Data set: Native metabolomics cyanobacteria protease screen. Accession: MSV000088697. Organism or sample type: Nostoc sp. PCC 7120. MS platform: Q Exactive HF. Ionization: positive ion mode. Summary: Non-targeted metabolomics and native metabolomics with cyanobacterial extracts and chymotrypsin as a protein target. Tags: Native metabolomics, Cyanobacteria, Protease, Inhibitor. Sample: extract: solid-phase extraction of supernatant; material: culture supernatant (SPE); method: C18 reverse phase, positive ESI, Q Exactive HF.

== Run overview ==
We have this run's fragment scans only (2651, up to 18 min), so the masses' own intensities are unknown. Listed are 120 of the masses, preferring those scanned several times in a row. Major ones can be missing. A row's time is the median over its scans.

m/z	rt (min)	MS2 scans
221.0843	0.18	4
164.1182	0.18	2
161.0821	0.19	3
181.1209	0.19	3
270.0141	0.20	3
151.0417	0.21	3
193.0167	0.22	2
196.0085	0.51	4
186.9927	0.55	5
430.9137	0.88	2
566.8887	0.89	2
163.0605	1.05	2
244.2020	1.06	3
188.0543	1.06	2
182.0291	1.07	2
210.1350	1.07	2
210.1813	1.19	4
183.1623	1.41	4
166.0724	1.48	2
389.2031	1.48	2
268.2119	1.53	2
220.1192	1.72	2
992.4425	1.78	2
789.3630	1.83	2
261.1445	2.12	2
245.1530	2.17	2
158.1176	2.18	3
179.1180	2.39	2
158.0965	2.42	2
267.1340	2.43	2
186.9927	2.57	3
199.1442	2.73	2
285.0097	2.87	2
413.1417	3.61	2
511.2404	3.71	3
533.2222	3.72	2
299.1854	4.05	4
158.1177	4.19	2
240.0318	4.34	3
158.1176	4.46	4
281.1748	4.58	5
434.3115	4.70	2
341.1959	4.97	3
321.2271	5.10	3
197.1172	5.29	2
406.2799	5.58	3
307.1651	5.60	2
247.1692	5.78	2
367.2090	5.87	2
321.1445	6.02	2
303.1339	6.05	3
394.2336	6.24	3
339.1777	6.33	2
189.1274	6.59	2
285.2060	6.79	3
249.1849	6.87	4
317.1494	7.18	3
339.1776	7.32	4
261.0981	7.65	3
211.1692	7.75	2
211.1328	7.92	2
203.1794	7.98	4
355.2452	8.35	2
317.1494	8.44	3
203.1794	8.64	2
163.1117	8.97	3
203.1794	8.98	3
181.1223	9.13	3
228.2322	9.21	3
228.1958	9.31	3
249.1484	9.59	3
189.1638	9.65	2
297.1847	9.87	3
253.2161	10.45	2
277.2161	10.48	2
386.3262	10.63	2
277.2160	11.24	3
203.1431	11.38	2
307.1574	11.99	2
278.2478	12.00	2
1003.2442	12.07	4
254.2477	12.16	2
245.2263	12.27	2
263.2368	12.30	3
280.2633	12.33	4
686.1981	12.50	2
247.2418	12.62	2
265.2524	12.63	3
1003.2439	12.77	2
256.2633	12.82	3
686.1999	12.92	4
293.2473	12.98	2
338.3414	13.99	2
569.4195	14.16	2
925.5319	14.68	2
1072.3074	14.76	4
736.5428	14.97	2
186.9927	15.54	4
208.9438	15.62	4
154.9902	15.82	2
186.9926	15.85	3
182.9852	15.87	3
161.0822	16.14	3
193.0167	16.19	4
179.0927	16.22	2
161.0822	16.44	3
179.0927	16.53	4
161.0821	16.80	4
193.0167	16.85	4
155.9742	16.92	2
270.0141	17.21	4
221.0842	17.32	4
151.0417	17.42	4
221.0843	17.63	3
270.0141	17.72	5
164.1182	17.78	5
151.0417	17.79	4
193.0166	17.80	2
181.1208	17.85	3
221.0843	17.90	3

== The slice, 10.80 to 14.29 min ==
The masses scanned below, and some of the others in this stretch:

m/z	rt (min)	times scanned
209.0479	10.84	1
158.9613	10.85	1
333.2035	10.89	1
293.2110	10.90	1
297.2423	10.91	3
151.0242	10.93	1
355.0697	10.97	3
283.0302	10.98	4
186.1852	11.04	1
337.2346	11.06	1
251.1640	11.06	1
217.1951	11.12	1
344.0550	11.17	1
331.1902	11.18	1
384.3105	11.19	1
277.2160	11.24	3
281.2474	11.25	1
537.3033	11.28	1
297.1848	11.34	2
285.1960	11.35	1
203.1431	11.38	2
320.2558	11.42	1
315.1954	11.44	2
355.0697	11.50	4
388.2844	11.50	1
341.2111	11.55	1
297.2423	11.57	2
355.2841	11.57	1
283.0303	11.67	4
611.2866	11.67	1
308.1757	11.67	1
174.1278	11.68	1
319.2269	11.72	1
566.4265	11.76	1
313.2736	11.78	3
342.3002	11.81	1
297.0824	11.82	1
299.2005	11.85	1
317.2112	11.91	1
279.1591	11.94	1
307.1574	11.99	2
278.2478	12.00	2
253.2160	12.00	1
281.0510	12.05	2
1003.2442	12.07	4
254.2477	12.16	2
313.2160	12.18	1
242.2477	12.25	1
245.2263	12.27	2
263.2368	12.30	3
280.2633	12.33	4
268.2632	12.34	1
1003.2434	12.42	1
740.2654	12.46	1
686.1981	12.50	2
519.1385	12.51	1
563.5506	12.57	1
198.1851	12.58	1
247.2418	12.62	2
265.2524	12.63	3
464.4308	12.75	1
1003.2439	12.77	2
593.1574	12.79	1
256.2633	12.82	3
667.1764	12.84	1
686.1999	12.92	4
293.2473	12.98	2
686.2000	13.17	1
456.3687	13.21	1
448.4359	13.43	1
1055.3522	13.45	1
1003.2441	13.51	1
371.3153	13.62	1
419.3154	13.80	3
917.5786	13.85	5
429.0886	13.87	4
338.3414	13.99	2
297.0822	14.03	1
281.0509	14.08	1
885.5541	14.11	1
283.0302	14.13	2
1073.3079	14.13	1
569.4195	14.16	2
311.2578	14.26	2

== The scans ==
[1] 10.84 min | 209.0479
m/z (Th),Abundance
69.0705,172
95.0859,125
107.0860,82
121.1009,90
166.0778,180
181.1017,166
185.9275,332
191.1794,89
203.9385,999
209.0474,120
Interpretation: Likely inorganic or metal-containing ion. Confidence 0.80.

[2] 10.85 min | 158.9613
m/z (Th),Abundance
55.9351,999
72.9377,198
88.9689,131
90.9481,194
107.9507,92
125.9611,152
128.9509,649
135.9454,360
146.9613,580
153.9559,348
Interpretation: Likely salt cluster ion. Confidence 0.80.

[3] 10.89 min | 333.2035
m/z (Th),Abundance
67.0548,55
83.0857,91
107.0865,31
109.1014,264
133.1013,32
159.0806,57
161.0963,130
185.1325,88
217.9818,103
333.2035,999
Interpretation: Likely formula C18H30O4 ([M+Na]+, ion C18H30NaO4+). This ion alone may not settle the call. Confidence 0.74.

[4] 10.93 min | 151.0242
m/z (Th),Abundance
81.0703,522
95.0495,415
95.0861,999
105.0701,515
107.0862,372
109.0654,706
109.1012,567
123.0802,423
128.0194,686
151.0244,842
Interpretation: No confident formula. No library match.

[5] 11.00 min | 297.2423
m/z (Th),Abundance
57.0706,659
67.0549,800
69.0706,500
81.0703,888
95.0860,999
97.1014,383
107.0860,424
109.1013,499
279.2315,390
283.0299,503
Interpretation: Mass differences fit H2O to 279.2315. Peaks explained: 95.0860 C7H11+, 81.0703 C6H9+, 67.0549 C5H7+. Tentatively the lipid FA 18:1;O2 (C18H34O4, [M+H-H2O]+). Confidence 0.53.

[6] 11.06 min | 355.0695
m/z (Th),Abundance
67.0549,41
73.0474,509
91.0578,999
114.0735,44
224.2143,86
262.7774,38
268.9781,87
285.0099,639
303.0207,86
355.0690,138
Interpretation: Likely siloxane background ion. Confidence 0.95.

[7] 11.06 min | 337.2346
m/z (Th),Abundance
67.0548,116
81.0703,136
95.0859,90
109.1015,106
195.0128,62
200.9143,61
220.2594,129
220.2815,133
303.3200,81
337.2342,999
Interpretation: Composition C18H34NaO4+; not identified further. This ion alone may not settle the call.

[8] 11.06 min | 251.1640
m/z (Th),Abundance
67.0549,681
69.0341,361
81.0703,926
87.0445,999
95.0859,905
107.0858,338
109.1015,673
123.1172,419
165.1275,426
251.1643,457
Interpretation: Composition C15H23O3+; not identified further. A better scan would help confirm this. Confidence 0.98.

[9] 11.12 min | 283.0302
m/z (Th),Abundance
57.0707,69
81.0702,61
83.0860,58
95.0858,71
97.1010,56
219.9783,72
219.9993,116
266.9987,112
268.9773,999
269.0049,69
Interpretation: Likely inorganic or metal-containing ion. A better scan would help confirm this. Confidence 0.78.

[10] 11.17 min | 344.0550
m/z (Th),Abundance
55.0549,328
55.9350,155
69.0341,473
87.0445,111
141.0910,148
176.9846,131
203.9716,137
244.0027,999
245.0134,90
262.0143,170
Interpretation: Probably not a sample metabolite as such: iron adduct ion, FeC13H20O7+. Confidence 0.55.

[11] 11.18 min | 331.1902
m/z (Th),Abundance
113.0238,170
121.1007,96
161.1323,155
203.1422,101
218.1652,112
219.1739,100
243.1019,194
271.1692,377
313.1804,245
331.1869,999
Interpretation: Mass differences fit H2O to 313.1804, C2H4O2 to 271.1692. Fragments with one fitting formula: 113.0238 C5H5O3+. Tentative formulas, best first: C20H27O4+ 0.93. The first would be C20H26O4 as [M+H]+. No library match.

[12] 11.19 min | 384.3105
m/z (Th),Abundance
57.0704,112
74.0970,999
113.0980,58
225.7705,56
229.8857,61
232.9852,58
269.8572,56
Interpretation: Best ion formula, uncertain: C22H42NO4+. Confidence 0.82.

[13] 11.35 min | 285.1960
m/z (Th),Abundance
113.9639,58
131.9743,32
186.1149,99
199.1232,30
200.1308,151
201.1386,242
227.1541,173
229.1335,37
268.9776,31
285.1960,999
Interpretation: Mass differences fit C4H8 to 229.1335. Best ion formula, uncertain: C18H25N2O+. Confidence 0.74.

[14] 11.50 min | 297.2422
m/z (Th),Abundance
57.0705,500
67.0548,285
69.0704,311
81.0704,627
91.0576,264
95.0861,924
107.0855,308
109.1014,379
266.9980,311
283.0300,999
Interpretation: Composition C18H33O3+; not identified further. Confidence 1.00.

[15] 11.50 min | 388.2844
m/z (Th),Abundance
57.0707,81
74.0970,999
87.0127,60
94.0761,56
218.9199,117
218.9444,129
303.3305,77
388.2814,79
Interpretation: Fragments with one fitting formula: 74.0970 C4H12N+. Tentative formulas, best first: C24H38NO3+ 0.46. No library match.

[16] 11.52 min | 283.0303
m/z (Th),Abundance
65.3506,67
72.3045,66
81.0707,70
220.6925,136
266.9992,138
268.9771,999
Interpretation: Likely inorganic or metal-containing ion. A better scan would help confirm this. Confidence 0.78.

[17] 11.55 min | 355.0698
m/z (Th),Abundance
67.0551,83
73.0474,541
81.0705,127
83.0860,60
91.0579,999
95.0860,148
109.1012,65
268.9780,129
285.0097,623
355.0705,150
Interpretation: Likely siloxane background ion. Confidence 0.95.

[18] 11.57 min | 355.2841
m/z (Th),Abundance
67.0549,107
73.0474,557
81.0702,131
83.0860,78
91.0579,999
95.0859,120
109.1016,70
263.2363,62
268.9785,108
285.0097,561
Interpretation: Likely siloxane background ion. Confidence 0.95.

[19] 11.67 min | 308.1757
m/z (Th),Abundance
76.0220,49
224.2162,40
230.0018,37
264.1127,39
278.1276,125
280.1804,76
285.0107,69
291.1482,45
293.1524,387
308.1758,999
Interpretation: Mass differences fit CO to 280.1804. Likely formula C19H21N3O ([M+H]+, ion C19H22N3O+).

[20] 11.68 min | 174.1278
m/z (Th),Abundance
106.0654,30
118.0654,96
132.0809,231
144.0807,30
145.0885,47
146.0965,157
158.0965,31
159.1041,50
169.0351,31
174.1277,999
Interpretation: Mass differences fit C2H4 to 146.0965, C3H6 to 132.0809, C4H8 to 118.0654, C5H8 to 106.0654. Peaks explained: 146.0965 C10H12N+, 132.0809 C9H10N+, 118.0654 C8H8N+. [M+H]+ of C12H15N, probably 2,2,4-Trimethyl-1,2-dihydroquinoline, CC1=CC(C)(C)Nc2ccccc21. Confidence 0.84. Class: Quinolines and derivatives.
Candidates for C12H15N [M+H]+, with the chance of each:
  2,2,4-Trimethyl-1,2-dihydroquinoline, CC1=CC(C)(C)Nc2ccccc21 (84%)
  other (16%)

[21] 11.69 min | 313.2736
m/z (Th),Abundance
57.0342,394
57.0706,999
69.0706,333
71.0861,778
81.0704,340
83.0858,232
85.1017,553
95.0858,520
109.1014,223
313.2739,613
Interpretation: Assigned product ions: 95.0858 C7H11+, 85.1017 C6H13+, 81.0704 C6H9+, 71.0861 C5H11+, 57.0706 C4H9+, 57.0342 C3H5O+. Likely the lipid MG 16:0 (C19H38O4, [M+H-H2O]+). Confidence 0.82.

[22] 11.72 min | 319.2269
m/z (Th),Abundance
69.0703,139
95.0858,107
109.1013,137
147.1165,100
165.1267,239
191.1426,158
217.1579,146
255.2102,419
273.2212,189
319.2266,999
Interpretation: Mass differences fit CH2O2 to 273.2212. Likely formula C20H30O3 ([M+H]+, ion C20H31O3+). Confidence 0.91. Class: Prenol lipids.

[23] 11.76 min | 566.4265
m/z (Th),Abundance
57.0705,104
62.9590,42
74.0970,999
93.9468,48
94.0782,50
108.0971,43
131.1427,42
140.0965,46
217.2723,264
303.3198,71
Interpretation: Fragments with one fitting formula: 74.0970 C4H12N+. Tentative formulas, best first: C29H60NO9+ 0.08. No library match.

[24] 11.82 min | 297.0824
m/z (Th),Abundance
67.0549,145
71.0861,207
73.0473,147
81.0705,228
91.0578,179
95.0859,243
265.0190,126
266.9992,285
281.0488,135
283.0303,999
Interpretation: Fragments with one fitting formula: 95.0859 C7H11+, 81.0705 C6H9+, 71.0861 C5H11+. No confident formula. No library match.

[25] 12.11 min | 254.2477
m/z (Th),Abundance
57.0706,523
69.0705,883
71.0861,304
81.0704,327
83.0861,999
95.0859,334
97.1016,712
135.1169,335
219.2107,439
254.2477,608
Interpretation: Mass differences fit H2O + NH3 to 219.2107. Likely formula C16H31NO ([M+H]+, ion C16H32NO+). Confidence 0.75. Class: Fatty Acyls.

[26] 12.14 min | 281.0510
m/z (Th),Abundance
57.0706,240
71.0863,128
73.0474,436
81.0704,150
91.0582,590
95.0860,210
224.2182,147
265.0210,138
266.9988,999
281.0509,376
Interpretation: Likely siloxane background ion. Confidence 0.95.

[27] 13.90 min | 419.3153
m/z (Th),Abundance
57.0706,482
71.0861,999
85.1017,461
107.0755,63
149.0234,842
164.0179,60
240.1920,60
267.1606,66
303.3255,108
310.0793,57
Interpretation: Fragments with one fitting formula: 85.1017 C6H13+, 71.0861 C5H11+. No confident formula. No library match.

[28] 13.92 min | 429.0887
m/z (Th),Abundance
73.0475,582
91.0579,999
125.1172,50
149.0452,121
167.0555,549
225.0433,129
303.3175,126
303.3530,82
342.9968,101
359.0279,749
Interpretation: Likely siloxane background ion. Confidence 0.95.

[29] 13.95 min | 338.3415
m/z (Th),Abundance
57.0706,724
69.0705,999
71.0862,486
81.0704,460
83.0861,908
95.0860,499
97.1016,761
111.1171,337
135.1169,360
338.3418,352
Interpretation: Likely formula C22H43NO ([M+H]+, ion C22H44NO+). Confidence 0.94. Class: Fatty Acyls.

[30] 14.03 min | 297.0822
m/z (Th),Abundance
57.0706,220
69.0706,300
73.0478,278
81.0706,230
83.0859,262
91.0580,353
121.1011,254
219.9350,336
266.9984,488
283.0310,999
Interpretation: Fragments with one fitting formula: 83.0859 C6H11+. No confident formula. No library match.

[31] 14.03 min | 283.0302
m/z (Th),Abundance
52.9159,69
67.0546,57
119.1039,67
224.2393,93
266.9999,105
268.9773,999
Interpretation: Likely inorganic or metal-containing ion. A better scan would help confirm this. Confidence 0.78.

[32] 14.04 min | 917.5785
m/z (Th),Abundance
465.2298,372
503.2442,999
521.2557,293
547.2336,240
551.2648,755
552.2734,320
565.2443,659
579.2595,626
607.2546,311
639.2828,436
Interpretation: Best ion formula, uncertain: C56H77N4O7+. Confidence 0.54.
Candidates for C56H76N4O7 [M+H]+, with the chance of each:
  C=Cc1c(C)c2cc3nc(c4c5nc(cc6[nH]c(cc1[nH]2)c(C)c6CC)C(C)=C5C(=O)OC4(OC)C(=O)OC)C(CCC(=O)OCC=C(C)CCCC(C)CCCC(C)CCCC(C)C)C3C (27%)
  C=Cc1c2[nH]c(c1C)C=C1N=C(C(=C(O)C(=O)OC)C3=NC(=CC4=NC(=C2)C(C)=C4CC)C(C)=C3C(=O)OC)C(CCC(=O)OCC=C(C)CCCC(C)CCCC(C)CCCC(C)C)C1C (4%)
  other (69%)

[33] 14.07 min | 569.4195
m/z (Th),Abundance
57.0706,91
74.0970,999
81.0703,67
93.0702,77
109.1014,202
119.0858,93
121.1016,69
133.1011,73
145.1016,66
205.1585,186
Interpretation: Fragments with one fitting formula: 133.1011 C10H13+, 119.0858 C9H11+, 109.1014 C8H13+, 93.0702 C7H9+, 74.0970 C4H12N+. No confident formula. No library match.

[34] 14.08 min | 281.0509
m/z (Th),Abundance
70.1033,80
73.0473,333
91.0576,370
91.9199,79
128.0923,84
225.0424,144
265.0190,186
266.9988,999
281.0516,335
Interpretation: Likely siloxane background ion. Confidence 0.95.

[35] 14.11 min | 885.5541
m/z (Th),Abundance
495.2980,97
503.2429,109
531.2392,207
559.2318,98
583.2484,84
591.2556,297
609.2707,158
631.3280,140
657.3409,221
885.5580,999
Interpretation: No confident formula. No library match.

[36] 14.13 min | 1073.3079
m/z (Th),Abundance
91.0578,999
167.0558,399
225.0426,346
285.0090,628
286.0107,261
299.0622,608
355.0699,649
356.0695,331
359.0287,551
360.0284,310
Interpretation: Likely siloxane background ion. Confidence 0.95.

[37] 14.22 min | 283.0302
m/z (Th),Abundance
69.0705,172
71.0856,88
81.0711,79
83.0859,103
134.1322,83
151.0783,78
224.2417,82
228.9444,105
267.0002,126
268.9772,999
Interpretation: Likely inorganic or metal-containing ion. A better scan would help confirm this. Confidence 0.78.

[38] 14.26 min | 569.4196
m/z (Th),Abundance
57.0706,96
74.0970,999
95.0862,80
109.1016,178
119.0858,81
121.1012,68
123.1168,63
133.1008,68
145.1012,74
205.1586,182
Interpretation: Fragments with one fitting formula: 145.1012 C11H13+, 121.1012 C9H13+, 119.0858 C9H11+, 109.1016 C8H13+, 74.0970 C4H12N+. No confident formula. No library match.

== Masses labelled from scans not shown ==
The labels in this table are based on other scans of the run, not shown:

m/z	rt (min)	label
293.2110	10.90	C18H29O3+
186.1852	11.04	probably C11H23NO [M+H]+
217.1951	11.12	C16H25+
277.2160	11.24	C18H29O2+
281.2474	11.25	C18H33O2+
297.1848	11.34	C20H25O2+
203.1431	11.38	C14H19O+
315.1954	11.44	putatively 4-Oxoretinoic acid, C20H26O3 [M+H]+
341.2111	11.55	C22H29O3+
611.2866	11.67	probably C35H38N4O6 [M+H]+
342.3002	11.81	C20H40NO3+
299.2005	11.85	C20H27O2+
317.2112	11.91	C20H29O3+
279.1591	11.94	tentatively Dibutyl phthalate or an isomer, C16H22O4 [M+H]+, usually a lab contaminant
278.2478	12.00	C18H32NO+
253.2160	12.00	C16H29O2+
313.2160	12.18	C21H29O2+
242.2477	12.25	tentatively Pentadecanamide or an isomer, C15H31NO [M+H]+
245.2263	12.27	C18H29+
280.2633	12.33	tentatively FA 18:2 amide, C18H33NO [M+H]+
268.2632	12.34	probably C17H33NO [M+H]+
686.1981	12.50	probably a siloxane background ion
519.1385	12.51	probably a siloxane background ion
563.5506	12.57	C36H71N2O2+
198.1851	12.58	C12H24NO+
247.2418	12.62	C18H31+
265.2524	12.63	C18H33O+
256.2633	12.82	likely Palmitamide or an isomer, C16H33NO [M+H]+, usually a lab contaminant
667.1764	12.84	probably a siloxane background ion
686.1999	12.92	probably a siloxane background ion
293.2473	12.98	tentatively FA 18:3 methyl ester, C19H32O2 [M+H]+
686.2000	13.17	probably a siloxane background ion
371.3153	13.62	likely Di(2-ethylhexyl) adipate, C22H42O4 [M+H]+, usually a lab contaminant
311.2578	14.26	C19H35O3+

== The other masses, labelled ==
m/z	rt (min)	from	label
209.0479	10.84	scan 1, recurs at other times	probably an inorganic or metal-containing ion (perhaps background, or a peak's tail)
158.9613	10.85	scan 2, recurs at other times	probably a salt cluster ion (perhaps background, or a peak's tail)
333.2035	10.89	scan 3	probably C18H30O4 [M+Na]+
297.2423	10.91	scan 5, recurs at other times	tentatively FA 18:1;O2, C18H34O4 [M+H-H2O]+ (perhaps background, or a peak's tail)
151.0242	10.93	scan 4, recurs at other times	unknown (perhaps background, or a peak's tail)
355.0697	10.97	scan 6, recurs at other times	probably a siloxane background ion (perhaps background, or a peak's tail)
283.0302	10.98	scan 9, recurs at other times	probably an inorganic or metal-containing ion (perhaps background, or a peak's tail)
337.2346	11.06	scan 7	probably C18H34NaO4+
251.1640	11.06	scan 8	probably C15H23O3+
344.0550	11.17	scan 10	probably an iron adduct ion
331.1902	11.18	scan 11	unknown
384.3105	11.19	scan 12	tentatively C22H42NO4+
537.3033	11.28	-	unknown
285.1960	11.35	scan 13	tentatively C18H25N2O+
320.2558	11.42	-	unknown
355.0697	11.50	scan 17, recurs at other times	probably a siloxane background ion (perhaps background, or a peak's tail)
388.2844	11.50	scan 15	unknown
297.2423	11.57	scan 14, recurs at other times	C18H33O3+ (perhaps background, or a peak's tail)
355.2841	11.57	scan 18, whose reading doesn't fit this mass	unknown
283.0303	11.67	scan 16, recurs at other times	probably an inorganic or metal-containing ion (perhaps background, or a peak's tail)
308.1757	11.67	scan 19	probably C19H21N3O [M+H]+
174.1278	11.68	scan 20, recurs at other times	likely 2,2,4-Trimethyl-1,2-dihydroquinoline, C12H15N [M+H]+, usually a lab contaminant (perhaps background, or a peak's tail)
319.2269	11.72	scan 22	probably C20H30O3 [M+H]+
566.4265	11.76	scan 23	unknown
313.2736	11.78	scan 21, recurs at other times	likely MG 16:0, C19H38O4 [M+H-H2O]+ (perhaps background, or a peak's tail)
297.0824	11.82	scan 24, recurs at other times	unknown (perhaps background, or a peak's tail)
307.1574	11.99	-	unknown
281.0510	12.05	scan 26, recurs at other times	probably a siloxane background ion (perhaps background, or a peak's tail)
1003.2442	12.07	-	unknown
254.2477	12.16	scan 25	probably C16H31NO [M+H]+
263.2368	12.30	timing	probably [M+H-NH3]+ of the molecule that gives 280.2633 (tentatively FA 18:2 amide)
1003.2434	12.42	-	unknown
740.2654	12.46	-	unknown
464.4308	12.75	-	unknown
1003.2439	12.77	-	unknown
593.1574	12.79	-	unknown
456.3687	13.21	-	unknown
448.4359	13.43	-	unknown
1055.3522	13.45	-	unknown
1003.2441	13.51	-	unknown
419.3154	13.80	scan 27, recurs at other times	unknown (perhaps background, or a peak's tail)
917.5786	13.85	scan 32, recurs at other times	tentatively C56H77N4O7+ (perhaps background, or a peak's tail)
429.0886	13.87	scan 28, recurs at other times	probably a siloxane background ion (perhaps background, or a peak's tail)
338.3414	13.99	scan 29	probably C22H43NO [M+H]+
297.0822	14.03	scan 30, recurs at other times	unknown (perhaps background, or a peak's tail)
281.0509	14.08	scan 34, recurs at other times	probably a siloxane background ion (perhaps background, or a peak's tail)
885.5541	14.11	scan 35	unknown
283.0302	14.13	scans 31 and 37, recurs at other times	probably an inorganic or metal-containing ion (perhaps background, or a peak's tail)
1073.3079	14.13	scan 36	probably a siloxane background ion
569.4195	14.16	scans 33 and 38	unknown

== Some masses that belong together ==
- At 12.33 min, 2 masses probably come from one molecule, tentatively FA 18:2 amide (C18H33NO): 280.2633 [M+H]+ and 263.2368 [M+H-NH3]+.